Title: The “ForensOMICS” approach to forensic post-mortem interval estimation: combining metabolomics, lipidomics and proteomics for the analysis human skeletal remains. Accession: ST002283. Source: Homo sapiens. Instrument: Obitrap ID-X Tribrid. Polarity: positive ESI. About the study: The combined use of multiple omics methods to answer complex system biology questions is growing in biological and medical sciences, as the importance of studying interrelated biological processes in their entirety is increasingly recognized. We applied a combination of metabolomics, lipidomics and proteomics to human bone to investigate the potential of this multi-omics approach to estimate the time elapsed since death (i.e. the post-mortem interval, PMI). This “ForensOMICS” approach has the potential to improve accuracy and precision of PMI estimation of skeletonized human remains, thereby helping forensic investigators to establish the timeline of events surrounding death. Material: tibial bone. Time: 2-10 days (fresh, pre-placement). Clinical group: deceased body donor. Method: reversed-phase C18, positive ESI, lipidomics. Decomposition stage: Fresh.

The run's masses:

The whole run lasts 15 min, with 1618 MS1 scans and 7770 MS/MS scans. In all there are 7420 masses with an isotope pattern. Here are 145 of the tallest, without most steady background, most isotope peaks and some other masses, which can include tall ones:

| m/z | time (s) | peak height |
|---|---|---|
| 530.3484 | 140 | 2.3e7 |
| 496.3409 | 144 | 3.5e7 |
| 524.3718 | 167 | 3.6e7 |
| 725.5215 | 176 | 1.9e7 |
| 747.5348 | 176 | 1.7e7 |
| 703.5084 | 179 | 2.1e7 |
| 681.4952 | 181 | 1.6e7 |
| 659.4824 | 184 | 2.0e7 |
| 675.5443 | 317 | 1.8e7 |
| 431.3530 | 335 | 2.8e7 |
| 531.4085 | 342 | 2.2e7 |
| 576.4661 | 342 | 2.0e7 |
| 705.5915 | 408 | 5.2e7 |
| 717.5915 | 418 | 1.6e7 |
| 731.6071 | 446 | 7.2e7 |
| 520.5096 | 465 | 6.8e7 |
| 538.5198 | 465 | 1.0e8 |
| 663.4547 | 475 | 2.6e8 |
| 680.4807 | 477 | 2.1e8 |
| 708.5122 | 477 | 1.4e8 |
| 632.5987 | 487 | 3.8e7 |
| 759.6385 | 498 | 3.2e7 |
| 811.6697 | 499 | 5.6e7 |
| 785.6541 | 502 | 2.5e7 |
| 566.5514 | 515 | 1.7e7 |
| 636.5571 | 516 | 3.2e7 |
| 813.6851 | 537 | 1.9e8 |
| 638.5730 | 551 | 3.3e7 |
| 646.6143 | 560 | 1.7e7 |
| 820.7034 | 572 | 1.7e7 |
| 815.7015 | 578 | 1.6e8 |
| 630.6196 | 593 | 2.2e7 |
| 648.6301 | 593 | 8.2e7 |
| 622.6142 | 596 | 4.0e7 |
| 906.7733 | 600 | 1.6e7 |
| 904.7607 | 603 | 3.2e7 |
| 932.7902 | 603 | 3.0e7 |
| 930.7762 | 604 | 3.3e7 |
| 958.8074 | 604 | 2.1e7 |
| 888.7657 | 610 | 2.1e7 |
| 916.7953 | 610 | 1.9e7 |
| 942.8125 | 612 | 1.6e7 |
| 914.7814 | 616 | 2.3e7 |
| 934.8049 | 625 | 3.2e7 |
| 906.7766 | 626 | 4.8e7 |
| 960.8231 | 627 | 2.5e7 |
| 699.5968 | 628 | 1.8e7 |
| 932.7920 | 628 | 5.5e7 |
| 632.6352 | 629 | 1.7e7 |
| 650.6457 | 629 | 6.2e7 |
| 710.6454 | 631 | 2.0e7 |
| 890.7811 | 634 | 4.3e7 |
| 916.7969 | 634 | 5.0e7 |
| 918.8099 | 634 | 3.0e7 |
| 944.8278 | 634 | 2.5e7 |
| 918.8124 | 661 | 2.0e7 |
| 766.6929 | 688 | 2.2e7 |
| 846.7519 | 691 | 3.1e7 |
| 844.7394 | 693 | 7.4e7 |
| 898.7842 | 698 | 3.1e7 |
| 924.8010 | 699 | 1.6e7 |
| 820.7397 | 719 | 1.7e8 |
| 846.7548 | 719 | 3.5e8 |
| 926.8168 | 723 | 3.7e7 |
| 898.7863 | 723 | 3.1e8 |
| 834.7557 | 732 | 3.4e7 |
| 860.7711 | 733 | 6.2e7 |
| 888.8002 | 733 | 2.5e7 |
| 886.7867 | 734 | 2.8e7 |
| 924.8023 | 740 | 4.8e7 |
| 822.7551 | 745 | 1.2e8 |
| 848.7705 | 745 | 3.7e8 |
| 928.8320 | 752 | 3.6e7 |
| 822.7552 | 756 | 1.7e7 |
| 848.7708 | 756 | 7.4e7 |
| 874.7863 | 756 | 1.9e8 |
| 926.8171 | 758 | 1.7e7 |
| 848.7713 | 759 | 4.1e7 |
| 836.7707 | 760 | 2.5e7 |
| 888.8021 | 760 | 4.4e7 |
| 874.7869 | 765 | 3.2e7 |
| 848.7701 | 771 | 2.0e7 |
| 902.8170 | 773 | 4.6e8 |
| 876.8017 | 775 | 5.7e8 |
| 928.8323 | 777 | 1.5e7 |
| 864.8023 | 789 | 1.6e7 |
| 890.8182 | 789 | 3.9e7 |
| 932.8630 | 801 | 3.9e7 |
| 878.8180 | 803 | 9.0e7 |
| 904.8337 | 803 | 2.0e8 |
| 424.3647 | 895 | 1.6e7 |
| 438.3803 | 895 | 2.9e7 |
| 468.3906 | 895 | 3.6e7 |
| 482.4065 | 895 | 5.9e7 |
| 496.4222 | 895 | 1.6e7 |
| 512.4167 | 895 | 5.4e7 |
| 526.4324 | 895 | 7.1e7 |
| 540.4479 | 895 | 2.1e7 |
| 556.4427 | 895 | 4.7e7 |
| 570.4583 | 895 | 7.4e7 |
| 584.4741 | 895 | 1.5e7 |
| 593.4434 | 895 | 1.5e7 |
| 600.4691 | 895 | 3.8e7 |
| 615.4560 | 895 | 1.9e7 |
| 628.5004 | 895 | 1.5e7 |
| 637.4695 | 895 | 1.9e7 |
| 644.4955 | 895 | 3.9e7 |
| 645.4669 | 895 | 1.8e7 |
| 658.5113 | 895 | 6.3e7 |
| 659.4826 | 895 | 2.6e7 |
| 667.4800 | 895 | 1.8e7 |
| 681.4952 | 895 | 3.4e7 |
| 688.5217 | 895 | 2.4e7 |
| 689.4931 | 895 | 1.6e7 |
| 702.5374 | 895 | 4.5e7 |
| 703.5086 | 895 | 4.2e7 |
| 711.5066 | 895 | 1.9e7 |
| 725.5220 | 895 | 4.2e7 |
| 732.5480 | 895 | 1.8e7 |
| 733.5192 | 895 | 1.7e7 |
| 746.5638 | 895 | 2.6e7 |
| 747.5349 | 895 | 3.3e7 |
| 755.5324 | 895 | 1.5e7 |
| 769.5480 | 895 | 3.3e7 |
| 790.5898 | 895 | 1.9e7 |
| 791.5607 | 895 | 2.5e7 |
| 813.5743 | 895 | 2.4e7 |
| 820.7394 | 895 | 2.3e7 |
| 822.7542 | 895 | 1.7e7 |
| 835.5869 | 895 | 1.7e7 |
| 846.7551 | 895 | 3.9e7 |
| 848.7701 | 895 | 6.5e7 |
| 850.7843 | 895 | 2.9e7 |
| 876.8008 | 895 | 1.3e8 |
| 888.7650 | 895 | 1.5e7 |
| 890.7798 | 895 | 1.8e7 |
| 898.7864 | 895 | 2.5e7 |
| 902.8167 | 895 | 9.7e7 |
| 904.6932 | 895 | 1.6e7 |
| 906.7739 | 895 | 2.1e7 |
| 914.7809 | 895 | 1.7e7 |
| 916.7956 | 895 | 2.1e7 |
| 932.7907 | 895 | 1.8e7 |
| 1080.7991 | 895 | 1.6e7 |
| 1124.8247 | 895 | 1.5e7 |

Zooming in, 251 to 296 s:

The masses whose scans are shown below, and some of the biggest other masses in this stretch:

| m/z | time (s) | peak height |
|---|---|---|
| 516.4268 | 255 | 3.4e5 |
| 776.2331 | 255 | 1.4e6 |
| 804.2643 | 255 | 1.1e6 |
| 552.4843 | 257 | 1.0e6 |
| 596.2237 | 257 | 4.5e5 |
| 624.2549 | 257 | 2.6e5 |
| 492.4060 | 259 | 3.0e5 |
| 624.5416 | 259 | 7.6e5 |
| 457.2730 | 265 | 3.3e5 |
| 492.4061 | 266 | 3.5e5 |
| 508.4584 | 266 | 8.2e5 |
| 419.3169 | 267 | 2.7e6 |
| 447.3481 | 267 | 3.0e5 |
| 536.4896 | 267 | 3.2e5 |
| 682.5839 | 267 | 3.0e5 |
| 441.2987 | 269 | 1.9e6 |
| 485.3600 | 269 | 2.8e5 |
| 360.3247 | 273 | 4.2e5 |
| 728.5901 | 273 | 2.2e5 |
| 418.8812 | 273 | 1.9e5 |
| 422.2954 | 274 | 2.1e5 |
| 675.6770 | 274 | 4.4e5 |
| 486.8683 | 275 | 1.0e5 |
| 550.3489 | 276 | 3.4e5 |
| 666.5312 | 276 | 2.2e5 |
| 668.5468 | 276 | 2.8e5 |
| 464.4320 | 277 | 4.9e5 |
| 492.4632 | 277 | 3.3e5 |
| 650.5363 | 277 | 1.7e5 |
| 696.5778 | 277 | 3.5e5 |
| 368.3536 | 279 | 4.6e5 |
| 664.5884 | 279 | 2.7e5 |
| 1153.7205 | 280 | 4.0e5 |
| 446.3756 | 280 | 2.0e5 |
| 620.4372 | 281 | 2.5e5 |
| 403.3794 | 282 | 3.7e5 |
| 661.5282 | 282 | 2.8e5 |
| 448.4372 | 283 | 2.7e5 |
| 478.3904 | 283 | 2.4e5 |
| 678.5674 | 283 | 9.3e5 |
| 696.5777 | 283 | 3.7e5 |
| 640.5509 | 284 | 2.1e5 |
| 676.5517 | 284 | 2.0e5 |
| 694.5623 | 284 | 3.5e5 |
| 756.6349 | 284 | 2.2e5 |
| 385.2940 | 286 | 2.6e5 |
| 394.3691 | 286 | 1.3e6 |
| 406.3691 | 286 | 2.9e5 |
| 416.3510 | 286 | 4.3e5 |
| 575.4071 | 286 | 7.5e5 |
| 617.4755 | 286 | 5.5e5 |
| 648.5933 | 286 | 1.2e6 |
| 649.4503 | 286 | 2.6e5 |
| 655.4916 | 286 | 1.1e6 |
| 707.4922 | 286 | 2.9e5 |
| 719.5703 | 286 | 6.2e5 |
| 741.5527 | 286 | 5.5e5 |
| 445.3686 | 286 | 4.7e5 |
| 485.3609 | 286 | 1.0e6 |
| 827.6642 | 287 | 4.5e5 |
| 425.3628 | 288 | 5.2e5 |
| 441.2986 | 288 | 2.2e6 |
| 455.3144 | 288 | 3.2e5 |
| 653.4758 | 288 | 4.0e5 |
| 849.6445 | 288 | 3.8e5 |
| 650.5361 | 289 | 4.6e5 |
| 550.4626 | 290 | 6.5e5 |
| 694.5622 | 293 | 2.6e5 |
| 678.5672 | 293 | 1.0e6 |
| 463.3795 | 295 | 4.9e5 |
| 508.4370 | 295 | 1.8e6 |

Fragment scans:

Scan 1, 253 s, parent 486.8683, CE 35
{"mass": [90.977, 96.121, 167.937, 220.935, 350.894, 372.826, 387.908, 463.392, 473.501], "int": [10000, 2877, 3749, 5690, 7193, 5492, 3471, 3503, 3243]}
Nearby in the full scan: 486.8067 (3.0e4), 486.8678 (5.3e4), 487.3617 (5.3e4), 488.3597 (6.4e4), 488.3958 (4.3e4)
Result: Likely inorganic or metal-containing ion. The spectrum may be mixed.

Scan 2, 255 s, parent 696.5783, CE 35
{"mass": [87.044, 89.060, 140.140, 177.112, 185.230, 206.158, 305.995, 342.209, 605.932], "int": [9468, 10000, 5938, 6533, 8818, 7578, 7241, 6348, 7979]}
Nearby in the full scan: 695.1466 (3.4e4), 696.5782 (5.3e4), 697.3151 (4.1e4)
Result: Ion formula probably C41H78NO7+. This scan alone may not settle the call. Some main peaks are unassigned, so the spectrum may be mixed.

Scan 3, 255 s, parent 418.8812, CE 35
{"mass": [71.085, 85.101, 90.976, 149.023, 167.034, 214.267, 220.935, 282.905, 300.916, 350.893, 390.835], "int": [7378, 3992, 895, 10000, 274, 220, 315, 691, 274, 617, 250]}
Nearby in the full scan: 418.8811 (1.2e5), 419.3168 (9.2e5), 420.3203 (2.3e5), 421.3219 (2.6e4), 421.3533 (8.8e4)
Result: Low-mass fragments fit 85.101 C6H13+, 71.085 C5H11+. The spectrum may be mixed.

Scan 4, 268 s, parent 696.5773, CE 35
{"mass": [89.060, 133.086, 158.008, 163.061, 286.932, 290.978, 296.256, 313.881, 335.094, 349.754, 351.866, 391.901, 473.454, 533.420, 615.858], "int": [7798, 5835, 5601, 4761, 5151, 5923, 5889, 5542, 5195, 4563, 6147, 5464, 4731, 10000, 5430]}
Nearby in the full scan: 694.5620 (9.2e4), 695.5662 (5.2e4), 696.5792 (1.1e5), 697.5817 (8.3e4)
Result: Ion formula probably C41H78NO7+. This scan alone may not settle the call. Some main peaks are unassigned, so the spectrum may be mixed.

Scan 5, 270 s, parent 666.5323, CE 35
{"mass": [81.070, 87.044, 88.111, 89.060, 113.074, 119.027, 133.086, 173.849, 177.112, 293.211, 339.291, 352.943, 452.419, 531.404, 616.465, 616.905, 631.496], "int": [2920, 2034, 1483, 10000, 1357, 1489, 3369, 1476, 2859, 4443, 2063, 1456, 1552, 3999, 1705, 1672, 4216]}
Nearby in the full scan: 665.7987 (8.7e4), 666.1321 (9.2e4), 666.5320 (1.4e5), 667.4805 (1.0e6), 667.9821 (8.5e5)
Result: Ion formula probably C39H72NO7+. This scan alone may not settle the call. The spectrum may be mixed.
Peaks: 339.291 = C24H37N+•; 293.211 = C18H29O3+; 87.044 = C4H7O2+; 81.070 = C6H9+

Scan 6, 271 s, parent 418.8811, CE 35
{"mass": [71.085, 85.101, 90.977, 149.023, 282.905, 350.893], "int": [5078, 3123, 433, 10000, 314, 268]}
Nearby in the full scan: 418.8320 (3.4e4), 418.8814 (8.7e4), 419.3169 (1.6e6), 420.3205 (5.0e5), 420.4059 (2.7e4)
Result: Low-mass fragments fit 85.101 C6H13+, 71.085 C5H11+. The spectrum may be mixed.

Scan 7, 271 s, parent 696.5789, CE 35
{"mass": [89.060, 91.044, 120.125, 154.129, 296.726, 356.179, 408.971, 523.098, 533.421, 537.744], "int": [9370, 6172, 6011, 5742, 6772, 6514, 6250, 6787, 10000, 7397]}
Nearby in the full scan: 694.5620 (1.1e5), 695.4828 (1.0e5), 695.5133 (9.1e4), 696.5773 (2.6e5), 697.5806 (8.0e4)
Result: Ion formula probably C41H78NO7+. This scan alone may not settle the call. Some main peaks are unassigned, so the spectrum may be mixed.

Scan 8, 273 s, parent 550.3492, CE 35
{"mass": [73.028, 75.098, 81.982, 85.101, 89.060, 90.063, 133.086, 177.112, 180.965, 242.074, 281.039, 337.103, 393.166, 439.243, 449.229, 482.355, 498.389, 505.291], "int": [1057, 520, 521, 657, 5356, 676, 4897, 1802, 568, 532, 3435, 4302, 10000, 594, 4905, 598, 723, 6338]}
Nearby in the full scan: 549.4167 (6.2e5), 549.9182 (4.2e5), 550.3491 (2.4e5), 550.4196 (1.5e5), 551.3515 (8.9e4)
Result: Formula candidates: C29H48N3O7+, score 0.56. Top candidate: [M+H]+ of C29H47N3O7. Under C29H48N3O7+: assigned ions: 505.291 C27H41N2O7+, 449.229 C23H33N2O7+, 439.243 C22H35N2O7+, 393.166 C19H25N2O7+, 337.103 C15H17N2O7+, 85.101 C6H13+, 73.028 C3H5O2+. Neutral losses: C2H7N to 505.291. The spectrum may be mixed.

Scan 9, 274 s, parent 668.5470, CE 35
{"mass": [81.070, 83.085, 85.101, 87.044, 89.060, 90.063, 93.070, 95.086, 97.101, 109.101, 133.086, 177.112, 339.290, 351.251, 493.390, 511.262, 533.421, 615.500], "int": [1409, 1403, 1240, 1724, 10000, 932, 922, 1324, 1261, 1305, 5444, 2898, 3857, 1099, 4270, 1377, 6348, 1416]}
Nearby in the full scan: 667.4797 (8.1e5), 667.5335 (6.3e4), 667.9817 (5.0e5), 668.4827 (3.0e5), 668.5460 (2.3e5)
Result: C39H74NO7+; most likely C39H70O7 as [M+NH4]+. No structure assigned. This scan alone may not settle the call. The spectrum may be mixed.
Peaks: 615.500 = C39H67O5+ (loss of 2 H2O + NH3); 493.390 = C30H53O5+; 339.290 = C21H39O3+; 109.101 = C8H13+; 97.101 = C7H13+; 95.086 = C7H11+; 93.070 = C7H9+; 87.044 = C4H7O2+; 85.101 = C6H13+; 83.085 = C6H11+; 81.070 = C6H9+

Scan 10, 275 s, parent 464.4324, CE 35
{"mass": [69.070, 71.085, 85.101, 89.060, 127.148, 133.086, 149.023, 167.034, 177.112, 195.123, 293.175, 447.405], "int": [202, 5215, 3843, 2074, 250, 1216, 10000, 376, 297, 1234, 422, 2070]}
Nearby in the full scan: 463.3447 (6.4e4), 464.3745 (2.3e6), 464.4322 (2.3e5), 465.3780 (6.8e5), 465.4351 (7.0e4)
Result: Ion formula C26H58NO5+; adduct and structure open. Likely class: Organooxygen compounds. This scan alone may not settle the call. The spectrum may be mixed.
Peaks: 447.405 = C26H55O5+ (loss of NH3); 195.123 = C8H19O5+; 85.101 = C6H13+; 71.085 = C5H11+

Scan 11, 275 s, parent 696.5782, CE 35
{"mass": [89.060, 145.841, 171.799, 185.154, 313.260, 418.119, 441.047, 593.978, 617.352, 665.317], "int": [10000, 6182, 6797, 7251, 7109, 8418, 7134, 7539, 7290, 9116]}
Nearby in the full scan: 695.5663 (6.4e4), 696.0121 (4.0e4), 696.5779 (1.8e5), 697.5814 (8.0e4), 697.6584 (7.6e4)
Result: Ion formula probably C41H78NO7+. This scan alone may not settle the call. Some main peaks are unassigned, so the spectrum may be mixed.

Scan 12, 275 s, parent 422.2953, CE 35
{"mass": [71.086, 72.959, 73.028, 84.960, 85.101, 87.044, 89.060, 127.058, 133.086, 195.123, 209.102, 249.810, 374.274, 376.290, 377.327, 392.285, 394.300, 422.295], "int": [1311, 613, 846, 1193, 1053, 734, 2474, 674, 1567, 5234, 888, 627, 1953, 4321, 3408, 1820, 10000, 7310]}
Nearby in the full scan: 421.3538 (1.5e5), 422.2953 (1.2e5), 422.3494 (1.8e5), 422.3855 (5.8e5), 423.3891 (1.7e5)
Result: Neutral losses: CO to 394.300, CH2O2 to 376.290. Low-mass fragments fit 89.060 C4H9O2+, 87.044 C4H7O2+, 85.101 C6H13+, 73.028 C3H5O2+, 71.086 C5H11+. Often a marker: 89.060 (polyethylene glycol unit); isomers are possible. The spectrum may be mixed.

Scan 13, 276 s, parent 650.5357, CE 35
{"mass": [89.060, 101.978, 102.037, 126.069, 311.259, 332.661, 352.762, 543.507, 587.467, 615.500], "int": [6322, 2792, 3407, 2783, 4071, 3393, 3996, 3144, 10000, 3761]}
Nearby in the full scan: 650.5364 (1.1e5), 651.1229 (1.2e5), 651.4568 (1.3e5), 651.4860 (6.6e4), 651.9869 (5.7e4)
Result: Ion formula probably C39H72NO6+. The spectrum may be mixed.
Peaks: 615.500 = C39H67O5+ (loss of H2O + NH3); 587.467 = C37H63O5+; 311.259 = C19H35O3+

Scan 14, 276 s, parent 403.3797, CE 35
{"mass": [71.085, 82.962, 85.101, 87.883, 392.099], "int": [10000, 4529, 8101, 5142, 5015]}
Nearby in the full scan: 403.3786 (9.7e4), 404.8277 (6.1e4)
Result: Ion formula C24H51O4+; adduct and structure open. This scan alone may not settle the call.
Peaks: 85.101 = C6H13+; 71.085 = C5H11+
Candidates for C24H50O4 [M+H]+, with the chance of each: 2-[2-(2-octadecoxyethoxy)ethoxy]ethanol, CCCCCCCCCCCCCCCCCCOCCOCCOCCO: 0.10; 2,2-didecoxybutane-1,3-diol, CCCCCCCCCCOC(CO)(OCCCCCCCCCC)C(C)O: 0.06; 1-(1-hydroxydodecylperoxy)dodecan-1-ol, CCCCCCCCCCCC(O)OOC(O)CCCCCCCCCCC: 0.04; none of these: 0.80

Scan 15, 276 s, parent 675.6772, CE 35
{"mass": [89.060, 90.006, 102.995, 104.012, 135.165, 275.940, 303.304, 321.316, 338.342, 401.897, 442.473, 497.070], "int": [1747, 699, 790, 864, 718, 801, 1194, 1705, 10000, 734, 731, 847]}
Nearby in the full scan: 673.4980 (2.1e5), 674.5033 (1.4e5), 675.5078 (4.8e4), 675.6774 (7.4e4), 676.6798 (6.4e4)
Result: Ion formula C44H87N2O2+; adduct and structure open. This scan alone may not settle the call.
Peaks: 338.342 = C22H44NO+; 321.316 = C22H41O+; 303.304 = C22H39+

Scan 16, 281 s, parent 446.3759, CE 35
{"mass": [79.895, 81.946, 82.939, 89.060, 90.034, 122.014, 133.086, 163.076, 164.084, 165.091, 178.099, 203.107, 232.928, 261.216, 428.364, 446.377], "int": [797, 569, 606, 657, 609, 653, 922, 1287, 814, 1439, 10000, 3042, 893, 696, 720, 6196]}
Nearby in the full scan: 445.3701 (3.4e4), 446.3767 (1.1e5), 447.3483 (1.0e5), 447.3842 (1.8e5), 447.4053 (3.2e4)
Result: Formula candidates: C25H53NO3P+, score 0.40; C27H48N3O2+, score 0.11. Low-mass fragments fit 90.034 C6H4N+, 89.060 C4H9O2+.

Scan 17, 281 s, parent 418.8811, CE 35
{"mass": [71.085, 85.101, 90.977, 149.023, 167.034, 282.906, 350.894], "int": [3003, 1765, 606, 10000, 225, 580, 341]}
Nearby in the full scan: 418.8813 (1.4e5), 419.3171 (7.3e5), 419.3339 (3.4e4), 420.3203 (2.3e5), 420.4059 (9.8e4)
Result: Low-mass fragments fit 85.101 C6H13+, 71.085 C5H11+. The spectrum may be mixed.

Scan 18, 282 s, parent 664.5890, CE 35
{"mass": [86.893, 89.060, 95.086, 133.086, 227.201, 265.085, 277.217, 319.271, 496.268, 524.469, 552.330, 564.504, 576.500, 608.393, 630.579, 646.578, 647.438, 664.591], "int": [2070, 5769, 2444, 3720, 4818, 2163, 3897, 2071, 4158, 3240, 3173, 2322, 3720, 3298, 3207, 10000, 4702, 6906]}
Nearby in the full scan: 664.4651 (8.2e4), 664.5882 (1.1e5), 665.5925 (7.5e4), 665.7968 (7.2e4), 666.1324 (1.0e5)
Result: Ion formula probably C41H78NO5+.
Peaks: 664.591 = C41H78NO5+ precursor; 646.578 = C41H76NO4+ (loss of H2O); 576.500 = C36H66NO4+ (loss of C5H12O); 524.469 = C32H62NO4+; 277.217 = C18H29O2+; 227.201 = C14H27O2+; 95.086 = C7H11+

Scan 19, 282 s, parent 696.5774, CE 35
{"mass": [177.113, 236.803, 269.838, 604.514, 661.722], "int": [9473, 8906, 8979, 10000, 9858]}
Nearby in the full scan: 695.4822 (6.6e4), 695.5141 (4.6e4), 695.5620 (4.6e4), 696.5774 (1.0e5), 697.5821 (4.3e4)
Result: Ion formula probably C41H78NO7+. This scan alone may not settle the call. Some main peaks are unassigned, so the spectrum may be mixed.

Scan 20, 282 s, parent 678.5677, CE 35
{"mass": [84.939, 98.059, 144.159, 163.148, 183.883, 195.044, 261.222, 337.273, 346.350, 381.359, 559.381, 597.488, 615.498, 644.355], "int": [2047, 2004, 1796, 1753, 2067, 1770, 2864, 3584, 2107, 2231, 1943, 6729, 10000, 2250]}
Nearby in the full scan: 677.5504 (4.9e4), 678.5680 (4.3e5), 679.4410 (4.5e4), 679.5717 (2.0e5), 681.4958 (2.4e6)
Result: Ion formula probably C41H76NO6+. This scan alone may not settle the call.
Peaks: 615.498 = C39H67O5+; 597.488 = C39H65O4+; 337.273 = C21H37O3+; 261.222 = C18H29O+; 195.044 = C13H7O2+; 163.148 = C12H19+

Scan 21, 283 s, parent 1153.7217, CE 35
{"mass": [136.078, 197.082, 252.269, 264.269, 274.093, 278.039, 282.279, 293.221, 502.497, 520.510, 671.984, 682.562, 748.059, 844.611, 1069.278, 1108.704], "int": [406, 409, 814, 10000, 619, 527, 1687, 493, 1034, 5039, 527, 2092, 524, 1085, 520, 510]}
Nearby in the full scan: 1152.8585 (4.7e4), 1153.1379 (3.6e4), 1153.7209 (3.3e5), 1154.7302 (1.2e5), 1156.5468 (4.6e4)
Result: Tentatively GM3 d18:1/16:0, CCCCCCCCCCCCCC=CC(O)C(COC1OC(CO)C(OC2OC(CO)C(O)C(OC3(C(=O)O)CC(O)C(NC(C)=O)C(C(O)C(O)CO)O3)C2O)C(O)C1O)NC(=O)CCCCCCCCCCCCCCC or a related isomer (C57H104N2O21, [M+H]+). Likely class: Sphingolipids.
Peaks: 682.562 = C40H76NO7+; 502.497 = C34H64NO+; 293.221 = C17H29N2O2+; 282.279 = C18H36NO+; 274.093 = C11H16NO7+; 264.269 = C18H34N+; 252.269 = C17H34N+

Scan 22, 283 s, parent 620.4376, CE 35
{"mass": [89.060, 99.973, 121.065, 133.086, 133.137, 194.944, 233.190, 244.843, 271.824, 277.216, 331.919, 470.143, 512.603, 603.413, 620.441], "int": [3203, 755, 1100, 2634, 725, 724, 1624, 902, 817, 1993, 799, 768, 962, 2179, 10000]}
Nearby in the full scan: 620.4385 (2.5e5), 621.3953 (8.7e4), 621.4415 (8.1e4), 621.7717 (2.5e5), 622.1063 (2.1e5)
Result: Low-mass fragments fit 121.065 C8H9O+, 89.060 C4H9O2+. Often a marker: 89.060 (polyethylene glycol unit); isomers are possible.

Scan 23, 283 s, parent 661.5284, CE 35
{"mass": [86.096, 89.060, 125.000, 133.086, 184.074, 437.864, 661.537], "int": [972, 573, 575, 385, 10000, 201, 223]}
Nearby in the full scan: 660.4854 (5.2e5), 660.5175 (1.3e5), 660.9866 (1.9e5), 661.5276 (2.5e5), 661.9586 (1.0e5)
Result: C36H74N2O6P+; most likely C36H73N2O6P as [M+H]+. No structure assigned. Likely class: Sphingolipids.
Peaks: 184.074 = C5H15NO4P+; 125.000 = C2H6O4P+; 86.096 = C5H12N+

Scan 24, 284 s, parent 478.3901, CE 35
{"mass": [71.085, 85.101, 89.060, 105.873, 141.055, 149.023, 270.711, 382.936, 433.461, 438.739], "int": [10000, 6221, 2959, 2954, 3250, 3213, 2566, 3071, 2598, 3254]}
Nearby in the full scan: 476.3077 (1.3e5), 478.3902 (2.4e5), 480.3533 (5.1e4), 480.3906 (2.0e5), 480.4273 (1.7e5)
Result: Ion formula probably C29H52NO4+.
Peaks: 149.023 = C8H5O3+; 141.055 = C7H9O3+; 85.101 = C6H13+; 71.085 = C5H11+
Candidates for C29H48O4 [M+NH4]+, with the chance of each: 1-O-decyl 2-O-undecyl benzene-1,2-dicarboxylate, CCCCCCCCCCCOC(=O)c1ccccc1C(=O)OCCCCCCCCCC: 0.22; none of these: 0.78

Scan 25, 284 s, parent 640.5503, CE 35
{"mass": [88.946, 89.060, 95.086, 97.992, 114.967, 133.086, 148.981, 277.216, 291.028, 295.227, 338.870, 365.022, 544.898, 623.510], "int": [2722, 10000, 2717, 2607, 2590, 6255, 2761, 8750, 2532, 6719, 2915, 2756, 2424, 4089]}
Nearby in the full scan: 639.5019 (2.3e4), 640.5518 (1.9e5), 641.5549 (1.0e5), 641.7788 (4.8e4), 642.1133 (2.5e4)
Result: Low-mass fragments fit 95.086 C7H11+, 89.060 C4H9O2+. Often a marker: 89.060 (polyethylene glycol unit); isomers are possible.

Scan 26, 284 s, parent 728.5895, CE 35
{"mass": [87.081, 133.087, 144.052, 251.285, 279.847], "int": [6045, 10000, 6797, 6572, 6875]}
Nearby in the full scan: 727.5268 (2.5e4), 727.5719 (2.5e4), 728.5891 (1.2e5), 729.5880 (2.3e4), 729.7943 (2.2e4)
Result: C38H82NO11+; most likely C38H78O11 as [M+NH4]+. No structure assigned. Some main peaks are unassigned, so the spectrum may be mixed.

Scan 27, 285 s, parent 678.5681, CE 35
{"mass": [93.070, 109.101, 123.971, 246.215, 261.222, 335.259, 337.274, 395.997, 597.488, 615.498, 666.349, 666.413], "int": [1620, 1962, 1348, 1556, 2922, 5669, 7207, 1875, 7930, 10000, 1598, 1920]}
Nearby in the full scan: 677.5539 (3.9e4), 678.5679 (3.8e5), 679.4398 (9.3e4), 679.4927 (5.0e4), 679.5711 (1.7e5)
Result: C41H76NO6+; most likely C41H72O6 as [M+NH4]+. No structure assigned.
Peaks: 615.498 = C39H67O5+; 597.488 = C39H65O4+; 337.274 = C21H37O3+; 335.259 = C21H35O3+; 261.222 = C18H29O+; 109.101 = C8H13+; 93.070 = C7H9+

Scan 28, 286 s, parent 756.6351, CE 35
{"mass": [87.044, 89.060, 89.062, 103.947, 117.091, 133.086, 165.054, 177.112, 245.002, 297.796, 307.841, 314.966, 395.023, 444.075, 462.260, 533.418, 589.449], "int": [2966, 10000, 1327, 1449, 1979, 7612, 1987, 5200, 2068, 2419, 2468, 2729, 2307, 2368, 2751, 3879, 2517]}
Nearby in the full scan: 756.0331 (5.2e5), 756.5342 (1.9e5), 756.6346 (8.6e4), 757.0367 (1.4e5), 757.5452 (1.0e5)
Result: Ion formula probably C44H86NO8+. The spectrum may be mixed.
Peaks: 165.054 = C9H9O3+; 117.091 = C6H13O2+; 87.044 = C4H7O2+

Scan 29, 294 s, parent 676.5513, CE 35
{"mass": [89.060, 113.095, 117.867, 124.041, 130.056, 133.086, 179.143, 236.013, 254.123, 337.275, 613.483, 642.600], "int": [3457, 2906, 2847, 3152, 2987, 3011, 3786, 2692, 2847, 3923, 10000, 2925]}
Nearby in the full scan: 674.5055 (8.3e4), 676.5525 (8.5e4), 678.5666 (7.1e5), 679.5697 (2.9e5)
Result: Ion formula probably C41H74NO6+.
Peaks: 613.483 = C39H65O5+; 337.275 = C21H37O3+; 179.143 = C12H19O+

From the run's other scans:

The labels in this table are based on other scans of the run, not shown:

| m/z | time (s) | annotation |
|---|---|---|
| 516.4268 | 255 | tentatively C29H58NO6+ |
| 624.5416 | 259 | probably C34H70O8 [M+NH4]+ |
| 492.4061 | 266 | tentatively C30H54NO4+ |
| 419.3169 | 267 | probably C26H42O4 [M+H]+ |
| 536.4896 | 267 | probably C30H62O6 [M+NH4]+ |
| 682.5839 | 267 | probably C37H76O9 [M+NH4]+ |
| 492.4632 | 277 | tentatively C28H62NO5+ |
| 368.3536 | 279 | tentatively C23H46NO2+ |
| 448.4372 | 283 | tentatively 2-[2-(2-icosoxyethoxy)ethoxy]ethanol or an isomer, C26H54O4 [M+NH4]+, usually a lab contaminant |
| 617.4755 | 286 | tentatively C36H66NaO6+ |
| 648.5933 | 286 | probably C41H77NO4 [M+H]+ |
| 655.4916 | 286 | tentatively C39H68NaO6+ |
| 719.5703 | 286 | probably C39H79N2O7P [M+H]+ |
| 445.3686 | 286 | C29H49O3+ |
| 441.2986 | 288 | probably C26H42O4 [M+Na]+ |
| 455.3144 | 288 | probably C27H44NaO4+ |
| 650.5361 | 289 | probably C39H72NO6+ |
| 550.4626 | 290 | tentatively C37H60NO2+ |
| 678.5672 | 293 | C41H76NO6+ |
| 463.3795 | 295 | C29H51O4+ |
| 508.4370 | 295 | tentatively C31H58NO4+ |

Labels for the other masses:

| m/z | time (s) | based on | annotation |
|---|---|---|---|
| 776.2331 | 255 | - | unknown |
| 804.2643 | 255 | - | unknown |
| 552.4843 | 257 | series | probably an ethoxylated polymer, in a series with steps of C2H4O |
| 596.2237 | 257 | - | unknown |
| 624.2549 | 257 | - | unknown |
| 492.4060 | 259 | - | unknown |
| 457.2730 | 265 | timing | probably [M+K]+ of the molecule that gives 419.3169 (C26H42O4) |
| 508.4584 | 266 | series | probably an ethoxylated polymer, in a series with steps of C2H4O |
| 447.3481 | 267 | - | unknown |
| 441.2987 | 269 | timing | probably [M+Na]+ of the molecule that gives 419.3169 (C26H42O4) |
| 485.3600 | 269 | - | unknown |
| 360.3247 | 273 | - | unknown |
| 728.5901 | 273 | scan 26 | probably C38H78O11 [M+NH4]+ (the spectrum may be mixed) |
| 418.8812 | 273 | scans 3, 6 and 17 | unknown |
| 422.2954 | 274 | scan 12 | unknown |
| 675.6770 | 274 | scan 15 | probably C44H87N2O2+ |
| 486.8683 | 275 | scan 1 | probably an inorganic or metal-containing ion |
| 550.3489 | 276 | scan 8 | unknown |
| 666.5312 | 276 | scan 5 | tentatively C39H72NO7+ (the spectrum may be mixed) |
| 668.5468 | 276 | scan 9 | probably C39H70O7 [M+NH4]+ (the spectrum may be mixed) |
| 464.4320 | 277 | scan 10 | probably C26H58NO5+ (the spectrum may be mixed) |
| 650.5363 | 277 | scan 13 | tentatively C39H72NO6+ (the spectrum may be mixed) |
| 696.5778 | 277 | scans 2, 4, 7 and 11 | tentatively C41H78NO7+ (the spectrum may be mixed) |
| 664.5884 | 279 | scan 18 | tentatively C41H78NO5+ |
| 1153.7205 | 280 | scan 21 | tentatively GM3 d18:1/16:0 or an isomer, C57H104N2O21 [M+H]+ |
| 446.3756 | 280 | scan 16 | unknown |
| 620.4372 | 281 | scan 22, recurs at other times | unknown (perhaps background, or a peak's tail) |
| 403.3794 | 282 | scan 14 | probably C24H51O4+ |
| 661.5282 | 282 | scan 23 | probably C36H73N2O6P [M+H]+ |
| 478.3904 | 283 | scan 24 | tentatively C29H52NO4+ |
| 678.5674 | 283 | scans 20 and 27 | probably C41H72O6 [M+NH4]+ |
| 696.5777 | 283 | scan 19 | tentatively C41H78NO7+ (the spectrum may be mixed) |
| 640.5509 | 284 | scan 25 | unknown |
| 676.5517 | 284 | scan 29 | tentatively C41H74NO6+ |
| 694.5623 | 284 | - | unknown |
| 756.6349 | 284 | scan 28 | tentatively C44H86NO8+ (the spectrum may be mixed) |
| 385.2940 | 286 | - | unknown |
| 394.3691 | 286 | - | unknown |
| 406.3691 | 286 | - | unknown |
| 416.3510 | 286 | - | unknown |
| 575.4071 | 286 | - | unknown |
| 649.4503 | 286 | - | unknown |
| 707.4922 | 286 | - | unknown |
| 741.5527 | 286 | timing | probably [M+Na]+ of the molecule that gives 719.5703 (C39H79N2O7P) |
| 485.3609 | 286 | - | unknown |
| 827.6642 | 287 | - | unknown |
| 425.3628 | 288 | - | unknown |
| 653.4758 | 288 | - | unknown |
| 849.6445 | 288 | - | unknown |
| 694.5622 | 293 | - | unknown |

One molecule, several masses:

- At 267 s, 3 masses probably come from one molecule, C26H42O4: 419.3169 [M+H]+, 441.2987 [M+Na]+ and 457.2730 [M+K]+.
- At 286 s, 2 masses probably come from one molecule, C39H79N2O7P: 719.5703 [M+H]+ and 741.5527 [M+Na]+.